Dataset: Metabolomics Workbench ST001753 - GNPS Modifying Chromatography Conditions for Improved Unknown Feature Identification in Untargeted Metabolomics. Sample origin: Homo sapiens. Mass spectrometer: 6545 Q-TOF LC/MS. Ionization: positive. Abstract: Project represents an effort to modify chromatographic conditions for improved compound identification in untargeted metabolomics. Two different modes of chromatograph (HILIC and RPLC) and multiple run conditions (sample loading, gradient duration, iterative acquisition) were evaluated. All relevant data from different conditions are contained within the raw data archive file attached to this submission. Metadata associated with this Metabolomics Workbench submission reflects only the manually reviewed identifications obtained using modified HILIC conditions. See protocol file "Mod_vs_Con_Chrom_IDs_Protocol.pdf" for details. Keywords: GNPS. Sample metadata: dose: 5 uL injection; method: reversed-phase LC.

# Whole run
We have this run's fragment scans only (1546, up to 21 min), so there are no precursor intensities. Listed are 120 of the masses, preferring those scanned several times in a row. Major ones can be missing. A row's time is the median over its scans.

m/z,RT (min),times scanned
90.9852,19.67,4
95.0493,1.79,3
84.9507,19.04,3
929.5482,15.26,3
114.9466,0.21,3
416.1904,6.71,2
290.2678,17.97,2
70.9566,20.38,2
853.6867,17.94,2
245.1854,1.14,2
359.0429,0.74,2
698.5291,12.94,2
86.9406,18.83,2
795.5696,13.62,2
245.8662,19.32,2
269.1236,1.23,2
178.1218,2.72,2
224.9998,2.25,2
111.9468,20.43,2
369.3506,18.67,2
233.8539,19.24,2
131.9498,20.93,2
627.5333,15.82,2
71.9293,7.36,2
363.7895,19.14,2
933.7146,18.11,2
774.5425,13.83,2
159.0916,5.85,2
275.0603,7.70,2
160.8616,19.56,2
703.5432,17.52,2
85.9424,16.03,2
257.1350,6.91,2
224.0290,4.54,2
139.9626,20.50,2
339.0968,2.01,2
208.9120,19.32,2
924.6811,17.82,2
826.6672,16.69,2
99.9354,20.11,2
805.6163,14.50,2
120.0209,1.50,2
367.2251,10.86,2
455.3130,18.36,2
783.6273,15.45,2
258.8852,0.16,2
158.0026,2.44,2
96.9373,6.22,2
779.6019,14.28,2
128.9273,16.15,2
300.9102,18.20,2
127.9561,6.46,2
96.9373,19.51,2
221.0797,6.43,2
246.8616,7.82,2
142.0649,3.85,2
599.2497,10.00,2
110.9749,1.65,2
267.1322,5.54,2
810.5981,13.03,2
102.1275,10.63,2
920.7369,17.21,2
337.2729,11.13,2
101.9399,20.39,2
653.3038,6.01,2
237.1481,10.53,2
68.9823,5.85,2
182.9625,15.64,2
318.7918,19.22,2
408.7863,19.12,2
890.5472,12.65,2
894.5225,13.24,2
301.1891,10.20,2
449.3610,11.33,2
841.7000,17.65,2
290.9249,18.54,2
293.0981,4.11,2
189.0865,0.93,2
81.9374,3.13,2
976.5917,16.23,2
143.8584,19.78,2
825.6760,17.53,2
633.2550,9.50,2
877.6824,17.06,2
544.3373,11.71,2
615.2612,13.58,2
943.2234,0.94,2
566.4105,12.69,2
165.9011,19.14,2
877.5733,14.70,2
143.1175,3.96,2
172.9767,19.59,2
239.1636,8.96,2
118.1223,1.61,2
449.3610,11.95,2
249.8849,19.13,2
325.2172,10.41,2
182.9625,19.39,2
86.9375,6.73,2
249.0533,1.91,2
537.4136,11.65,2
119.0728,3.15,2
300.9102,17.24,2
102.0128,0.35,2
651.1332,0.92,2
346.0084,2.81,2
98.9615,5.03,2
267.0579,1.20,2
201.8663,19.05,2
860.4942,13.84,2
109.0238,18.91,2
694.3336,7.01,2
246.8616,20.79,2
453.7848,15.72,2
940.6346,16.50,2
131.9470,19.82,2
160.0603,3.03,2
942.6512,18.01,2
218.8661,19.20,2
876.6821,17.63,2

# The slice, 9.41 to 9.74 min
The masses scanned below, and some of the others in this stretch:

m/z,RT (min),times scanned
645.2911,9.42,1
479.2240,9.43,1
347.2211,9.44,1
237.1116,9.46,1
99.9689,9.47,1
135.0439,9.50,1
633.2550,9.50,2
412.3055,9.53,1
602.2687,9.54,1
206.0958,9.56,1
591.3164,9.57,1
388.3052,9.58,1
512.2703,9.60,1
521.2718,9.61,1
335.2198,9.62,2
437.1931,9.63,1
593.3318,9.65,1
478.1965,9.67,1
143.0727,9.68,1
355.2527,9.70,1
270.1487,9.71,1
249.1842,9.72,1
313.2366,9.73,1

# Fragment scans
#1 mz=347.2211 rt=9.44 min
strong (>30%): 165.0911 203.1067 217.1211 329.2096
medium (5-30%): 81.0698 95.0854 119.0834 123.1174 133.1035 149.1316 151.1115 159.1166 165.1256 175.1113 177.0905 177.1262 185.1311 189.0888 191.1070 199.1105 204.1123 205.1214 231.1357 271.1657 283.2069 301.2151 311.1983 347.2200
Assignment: Ion C21H31O4+, likely [M+H]+ of C21H30O4; structure open. (p = 0.91).
Annotated peaks: 347.2200 C21H31O4+ (precursor) | 329.2096 C21H29O3+ loss of H2O | 311.1983 C21H27O2+ loss of 2 H2O | 301.2151 C20H29O2+ loss of CH2O2 | 271.1657 C18H23O2+ loss of C3H8O2 | 231.1357 C15H19O2+ | 217.1211 C14H17O2+ | 205.1214 C13H17O2+ | 203.1067 C13H15O2+ | 199.1105 C14H15O+ | 189.0888 C12H13O2+ | 185.1311 C14H17+ | 177.1262 C12H17O+ | 177.0905 C11H13O2+ | 175.1113 C12H15O+ | 165.1256 C11H17O+ | 165.0911 C10H13O2+ | 159.1166 C12H15+ | 151.1115 C10H15O+ | 149.1316 C11H17+ | 95.0854 C7H11+ | 81.0698 C6H9+
Possible structures for C21H30O4 [M+H]+ (probability): Cc1c(C)c2c(c(C)c1O)C=CC(C)(CCCC(C)CCC(=O)O)O2 (in silico), p=13% | something else, p=87%

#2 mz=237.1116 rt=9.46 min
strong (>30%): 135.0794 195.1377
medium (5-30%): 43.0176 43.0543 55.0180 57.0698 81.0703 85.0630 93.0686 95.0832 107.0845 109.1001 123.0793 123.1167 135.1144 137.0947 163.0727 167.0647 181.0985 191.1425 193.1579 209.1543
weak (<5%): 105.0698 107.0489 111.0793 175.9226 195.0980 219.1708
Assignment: Ion formula probably C13H17O4+. Much of the strong signal is not assigned to this ion.

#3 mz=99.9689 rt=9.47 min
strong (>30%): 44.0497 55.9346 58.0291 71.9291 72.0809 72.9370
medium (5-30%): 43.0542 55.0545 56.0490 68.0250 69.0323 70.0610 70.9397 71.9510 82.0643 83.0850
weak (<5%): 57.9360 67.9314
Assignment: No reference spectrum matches. Formula: undetermined.

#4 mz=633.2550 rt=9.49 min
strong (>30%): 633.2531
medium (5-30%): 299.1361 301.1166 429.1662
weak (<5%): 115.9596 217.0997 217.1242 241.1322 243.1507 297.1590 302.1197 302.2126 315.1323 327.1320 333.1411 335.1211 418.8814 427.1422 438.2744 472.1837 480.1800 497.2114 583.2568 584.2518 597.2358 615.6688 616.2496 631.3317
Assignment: Ion formula probably C33H37N4O9+. The call may need more than this one scan. (p = 0.63).
Annotated peaks: 633.2531 C33H37N4O9+ (precursor) | 616.2496 C33H36N4O8+• | 497.2114 C28H33O8+ | 480.1800 C30H26NO5+ | 472.1837 C27H26N3O5+ | 438.2744 C31H36NO+ | 427.1422 C17H23N4O9+ | 335.1211 C16H19N2O6+ | 333.1411 C17H21N2O5+ | 327.1320 C18H19N2O4+ | 315.1323 C17H19N2O4+ | 301.1166 C16H17N2O4+ | 299.1361 C17H19N2O3+ | 297.1590 C18H21N2O2+ | 241.1322 C15H17N2O+ | 217.0997 C17H13+

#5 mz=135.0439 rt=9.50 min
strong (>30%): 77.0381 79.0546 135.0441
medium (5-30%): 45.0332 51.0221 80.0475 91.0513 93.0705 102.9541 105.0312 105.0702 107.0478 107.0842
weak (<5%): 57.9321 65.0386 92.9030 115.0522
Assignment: Ion formula probably C8H7O2+. Possibly formed in the source. (p = 0.64).
Annotated peaks: 135.0441 C8H7O2+ (precursor) | 107.0478 C7H7O+ loss of CO | 79.0546 C6H7+ loss of C2O2 | 77.0381 C6H5+ loss of C2H2O2 | 65.0386 C5H5+ loss of C3H2O2 | 51.0221 C4H3+ loss of C4H4O2

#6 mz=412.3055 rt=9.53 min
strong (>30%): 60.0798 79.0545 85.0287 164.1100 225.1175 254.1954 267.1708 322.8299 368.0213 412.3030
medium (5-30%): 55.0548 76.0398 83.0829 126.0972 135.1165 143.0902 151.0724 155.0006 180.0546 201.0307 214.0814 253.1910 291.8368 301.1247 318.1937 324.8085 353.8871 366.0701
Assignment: Level 3: CAR 16:2;O | C23H41NO5 | [M+H]+. Only the carbons, unsaturation and extra oxygens of the chain are known.
Annotated peaks: 412.3030 C23H42NO5+ (precursor) | 214.0814 C10H14O5+• | 135.1165 C10H15+ | 85.0287 C4H5O2+ | 79.0545 C6H7+ | 76.0398 C2H6NO2+ | 60.0798 C3H10N+ | 55.0548 C4H7+

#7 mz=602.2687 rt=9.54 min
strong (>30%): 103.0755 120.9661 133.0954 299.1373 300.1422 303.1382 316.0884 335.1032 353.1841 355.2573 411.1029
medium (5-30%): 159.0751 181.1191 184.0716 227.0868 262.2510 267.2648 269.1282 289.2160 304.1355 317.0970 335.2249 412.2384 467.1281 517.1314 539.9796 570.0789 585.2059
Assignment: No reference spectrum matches. Formula: undetermined. By mass alone: 159.0751 C6H11N2O3+, 133.0954 C5H13N2O2+, 103.0755 C5H11O2+.

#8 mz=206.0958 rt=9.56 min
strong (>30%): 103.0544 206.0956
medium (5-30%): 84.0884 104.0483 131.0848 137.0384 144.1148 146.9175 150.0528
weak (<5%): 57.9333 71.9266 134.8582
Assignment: Ion C15H12N+, likely [M+H]+ of C15H11N; structure open. (p = 0.73).
Annotated peaks: 206.0956 C15H12N+ (precursor) | 104.0483 C7H6N+ | 103.0544 C8H7+
Possible structures (probability): 2-phenylisoquinolin-2-ium, c1ccc(-[n+]2ccc3ccccc3c2)cc1 as [M]+, p=12% | 3-phenylcyclohepta[c]pyrrole, c1ccc(-c2ncc3cccccc2-3)cc1 as [M+H]+, p=3% | something else, p=85%

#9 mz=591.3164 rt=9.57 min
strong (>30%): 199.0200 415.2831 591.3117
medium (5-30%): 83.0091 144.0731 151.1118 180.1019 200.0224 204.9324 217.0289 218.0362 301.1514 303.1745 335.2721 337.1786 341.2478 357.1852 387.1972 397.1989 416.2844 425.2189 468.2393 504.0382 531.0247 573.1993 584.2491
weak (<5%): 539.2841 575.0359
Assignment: Ion C30H48NaO10+, likely [M+Na]+ of C30H48O10; structure open. (p = 0.71).
Annotated peaks: 591.3117 C30H48NaO10+ (precursor) | 539.2841 C28H43O10+ loss of C2H5Na | 415.2831 C26H39O4+ | 397.1989 C22H30NaO5+ | 357.1852 C16H30NaO7+ | 341.2478 C23H33O2+ | 335.2721 C25H35+ | 199.0200 C6H8NaO6+ | 151.1118 C10H15O+ | 83.0091 C2H4NaO2+
Possible structures for C30H48O10 [M+Na]+ (probability): chenodeoxycholoyl-24-O-(beta-glucuronate), CC(CCC(=O)OC1OC(C(=O)O)C(O)C(O)C1O)C1CCC2C3C(O)CC4CC(O)CCC4(C)C3CCC12C, p=8% | hyodeoxycholoyl-24-O-(beta-glucuronate), CC(CCC(=O)OC1OC(C(=O)O)C(O)C(O)C1O)C1CCC2C3CC(O)C4CC(O)CCC4(C)C3CCC12C, p=3% | something else, p=89%

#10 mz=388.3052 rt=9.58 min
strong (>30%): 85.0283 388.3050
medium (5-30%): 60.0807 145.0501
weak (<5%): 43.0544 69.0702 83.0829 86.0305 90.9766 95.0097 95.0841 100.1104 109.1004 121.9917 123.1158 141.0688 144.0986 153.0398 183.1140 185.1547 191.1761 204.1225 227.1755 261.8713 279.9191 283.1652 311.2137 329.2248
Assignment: Level 3: CAR 14:0;O | C21H41NO5 | [M+H]+. The places of the oxygens and of any double bond are not determined.
Annotated peaks: 388.3050 C21H42NO5+ (precursor) | 204.1225 C9H18NO4+ | 109.1004 C8H13+ | 85.0283 C4H5O2+ | 60.0807 C3H10N+ | 43.0544 C3H7+

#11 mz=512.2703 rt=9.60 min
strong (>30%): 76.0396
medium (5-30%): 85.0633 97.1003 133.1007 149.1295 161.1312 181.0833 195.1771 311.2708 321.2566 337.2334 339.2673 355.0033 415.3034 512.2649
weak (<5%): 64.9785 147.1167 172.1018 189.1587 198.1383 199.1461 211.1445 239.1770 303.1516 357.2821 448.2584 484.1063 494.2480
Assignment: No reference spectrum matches. Formula: undetermined. By mass alone: 161.1312 C12H17+, 133.1007 C10H13+, 97.1003 C7H13+, 76.0396 C2H6NO2+.

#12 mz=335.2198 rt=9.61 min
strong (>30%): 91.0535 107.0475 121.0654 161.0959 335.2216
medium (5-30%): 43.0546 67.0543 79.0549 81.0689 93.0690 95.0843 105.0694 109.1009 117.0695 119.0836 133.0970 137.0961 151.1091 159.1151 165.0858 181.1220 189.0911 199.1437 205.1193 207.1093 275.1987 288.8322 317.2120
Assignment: Ion formula probably C20H31O4+. (p = 0.59).
Annotated peaks: 335.2216 C20H31O4+ (precursor) | 275.1987 C18H27O2+ loss of C2H4O2 | 189.0911 C12H13O2+ | 181.1220 C11H17O2+ | 161.0959 C11H13O+ | 159.1151 C12H15+ | 137.0961 C9H13O+ | 117.0695 C9H9+ | 109.1009 C8H13+ | 107.0475 C7H7O+ | 105.0694 C8H9+ | 95.0843 C7H11+ | 93.0690 C7H9+ | 91.0535 C7H7+ | 81.0689 C6H9+ | 79.0549 C6H7+ | 67.0543 C5H7+ | 43.0546 C3H7+

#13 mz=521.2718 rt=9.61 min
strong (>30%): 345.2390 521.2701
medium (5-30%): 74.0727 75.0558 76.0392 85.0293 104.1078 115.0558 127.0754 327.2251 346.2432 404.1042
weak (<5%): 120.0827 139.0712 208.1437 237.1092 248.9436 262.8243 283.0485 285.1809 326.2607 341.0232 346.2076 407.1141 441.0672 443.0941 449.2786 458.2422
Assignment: Ion formula probably C26H42NaO9+. (p = 0.83).
Annotated peaks: 521.2701 C26H42NaO9+ (precursor) | 345.2390 C20H34NaO3+ | 327.2251 C20H32NaO2+ | 139.0712 C6H12NaO2+ | 127.0754 C7H11O2+

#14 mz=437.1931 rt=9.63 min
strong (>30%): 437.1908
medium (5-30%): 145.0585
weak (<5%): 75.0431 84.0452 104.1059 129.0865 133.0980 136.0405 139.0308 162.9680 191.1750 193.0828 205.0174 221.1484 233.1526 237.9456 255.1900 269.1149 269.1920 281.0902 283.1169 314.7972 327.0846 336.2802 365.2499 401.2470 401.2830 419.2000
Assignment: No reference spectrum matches. Formula: undetermined. By mass alone: 104.1059 C5H14NO+, 75.0431 C3H7O2+.

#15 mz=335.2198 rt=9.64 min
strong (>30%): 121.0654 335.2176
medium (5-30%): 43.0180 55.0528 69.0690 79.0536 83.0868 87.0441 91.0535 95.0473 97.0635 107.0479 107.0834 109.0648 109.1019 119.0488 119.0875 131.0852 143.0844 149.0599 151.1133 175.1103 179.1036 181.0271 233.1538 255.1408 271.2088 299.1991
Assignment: Ion formula probably C20H31O4+. (p = 0.87).
Annotated peaks: 335.2176 C20H31O4+ (precursor) | 299.1991 C20H27O2+ loss of 2 H2O | 233.1538 C15H21O2+ | 175.1103 C12H15O+ | 149.0599 C9H9O2+ | 143.0844 C11H11+ | 131.0852 C10H11+ | 119.0488 C8H7O+ | 109.0648 C7H9O+ | 107.0479 C7H7O+ | 97.0635 C6H9O+ | 91.0535 C7H7+ | 87.0441 C4H7O2+ | 79.0536 C6H7+ | 69.0690 C5H9+ | 55.0528 C4H7+ | 43.0180 C2H3O+

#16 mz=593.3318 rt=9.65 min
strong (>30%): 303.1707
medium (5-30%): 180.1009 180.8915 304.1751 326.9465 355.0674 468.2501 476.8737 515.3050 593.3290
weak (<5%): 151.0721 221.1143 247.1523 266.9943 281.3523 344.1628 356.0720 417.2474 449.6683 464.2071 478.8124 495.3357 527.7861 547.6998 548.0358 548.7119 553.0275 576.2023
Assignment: [M+H]+ of C33H44N4O6; best candidate, uncertain: Urobilinogen, CCC1=C(C)C(Cc2[nH]c(Cc3[nH]c(CC4NC(=O)C(C)=C4CC)c(C)c3CCC(=O)O)c(CCC(=O)O)c2C)NC1=O. (p = 0.67). Class: Tetrapyrroles and derivatives.
Annotated peaks: 593.3290 C33H45N4O6+ (precursor) | 515.3050 C29H43N2O6+ loss of C4H2N2 | 355.0674 C16H11N4O6+ | 180.1009 C10H14NO2+
Possible structures for C33H44N4O6 [M+H]+ (probability): Urobilinogen, CCC1=C(C)C(Cc2[nH]c(Cc3[nH]c(CC4NC(=O)C(C)=C4CC)c(C)c3CCC(=O)O)c(CCC(=O)O)c2C)NC1=O, p=67% | CCC1=C(C)C(Cc2[nH]c(Cc3[nH]c(CC4NC(=O)C(CC)=C4C)c(C)c3CCC(=O)O)c(CCC(=O)O)c2C)NC1=O, p=6% | something else, p=27%

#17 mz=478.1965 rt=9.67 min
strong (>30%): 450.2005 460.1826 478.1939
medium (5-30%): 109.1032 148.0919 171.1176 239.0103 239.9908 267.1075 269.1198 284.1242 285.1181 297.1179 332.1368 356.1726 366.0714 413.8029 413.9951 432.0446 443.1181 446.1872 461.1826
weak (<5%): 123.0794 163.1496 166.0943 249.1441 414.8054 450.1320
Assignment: Ion formula probably C26H28N3O6+. (p = 0.58).
Annotated peaks: 478.1939 C26H28N3O6+ (precursor) | 460.1826 C26H26N3O5+ loss of H2O | 450.2005 C25H28N3O5+ loss of CO | 366.0714 C18H12N3O6+ | 356.1726 C23H22N3O+ | 332.1368 C20H18N3O2+ | 297.1179 C14H19NO6+• | 285.1181 C13H19NO6+• | 269.1198 C20H15N+• | 267.1075 C13H17NO5+• | 123.0794 C8H11O+

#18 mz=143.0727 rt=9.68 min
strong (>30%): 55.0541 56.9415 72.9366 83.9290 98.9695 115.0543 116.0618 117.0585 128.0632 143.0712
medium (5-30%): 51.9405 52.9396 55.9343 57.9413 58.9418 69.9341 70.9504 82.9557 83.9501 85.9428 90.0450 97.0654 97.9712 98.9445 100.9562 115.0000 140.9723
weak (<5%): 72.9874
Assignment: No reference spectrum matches. Formula: undetermined. Losses from the precursor: HCN to 116.0618, CH2O2 to 97.0654. By mass alone: 115.0543 C9H7+, 97.0654 C6H9O+.

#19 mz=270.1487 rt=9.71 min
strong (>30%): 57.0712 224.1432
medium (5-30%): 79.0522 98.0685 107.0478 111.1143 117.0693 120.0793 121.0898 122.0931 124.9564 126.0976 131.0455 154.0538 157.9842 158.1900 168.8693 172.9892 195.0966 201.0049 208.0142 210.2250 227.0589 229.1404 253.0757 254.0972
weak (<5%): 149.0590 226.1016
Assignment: Ion C17H20NO2+, likely [M+H]+ of C17H19NO2; structure open.

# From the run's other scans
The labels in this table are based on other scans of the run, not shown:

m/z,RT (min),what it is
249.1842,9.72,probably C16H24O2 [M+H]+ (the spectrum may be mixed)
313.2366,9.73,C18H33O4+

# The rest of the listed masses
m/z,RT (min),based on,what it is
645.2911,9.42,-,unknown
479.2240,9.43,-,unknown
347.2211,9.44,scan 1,probably C21H30O4 [M+H]+
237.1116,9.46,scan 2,tentatively C13H17O4+ (the spectrum may be mixed)
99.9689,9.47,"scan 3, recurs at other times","unknown (perhaps background, or a peak's tail)"
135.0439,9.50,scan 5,tentatively C8H7O2+
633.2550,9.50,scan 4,tentatively C33H37N4O9+
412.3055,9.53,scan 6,"CAR 16:2;O, C23H41NO5 [M+H]+"
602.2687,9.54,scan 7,unknown
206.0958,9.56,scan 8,probably C15H11N [M+H]+
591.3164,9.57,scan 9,probably C30H48O10 [M+Na]+
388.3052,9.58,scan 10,"CAR 14:0;O, C21H41NO5 [M+H]+"
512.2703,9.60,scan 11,unknown
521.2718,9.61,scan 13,tentatively C26H42NaO9+
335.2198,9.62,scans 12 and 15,tentatively C20H31O4+
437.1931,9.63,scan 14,unknown
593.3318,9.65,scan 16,"tentatively Urobilinogen, C33H44N4O6 [M+H]+"
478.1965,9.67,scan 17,tentatively C26H28N3O6+
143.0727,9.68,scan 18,unknown
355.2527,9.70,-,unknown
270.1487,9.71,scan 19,probably C17H19NO2 [M+H]+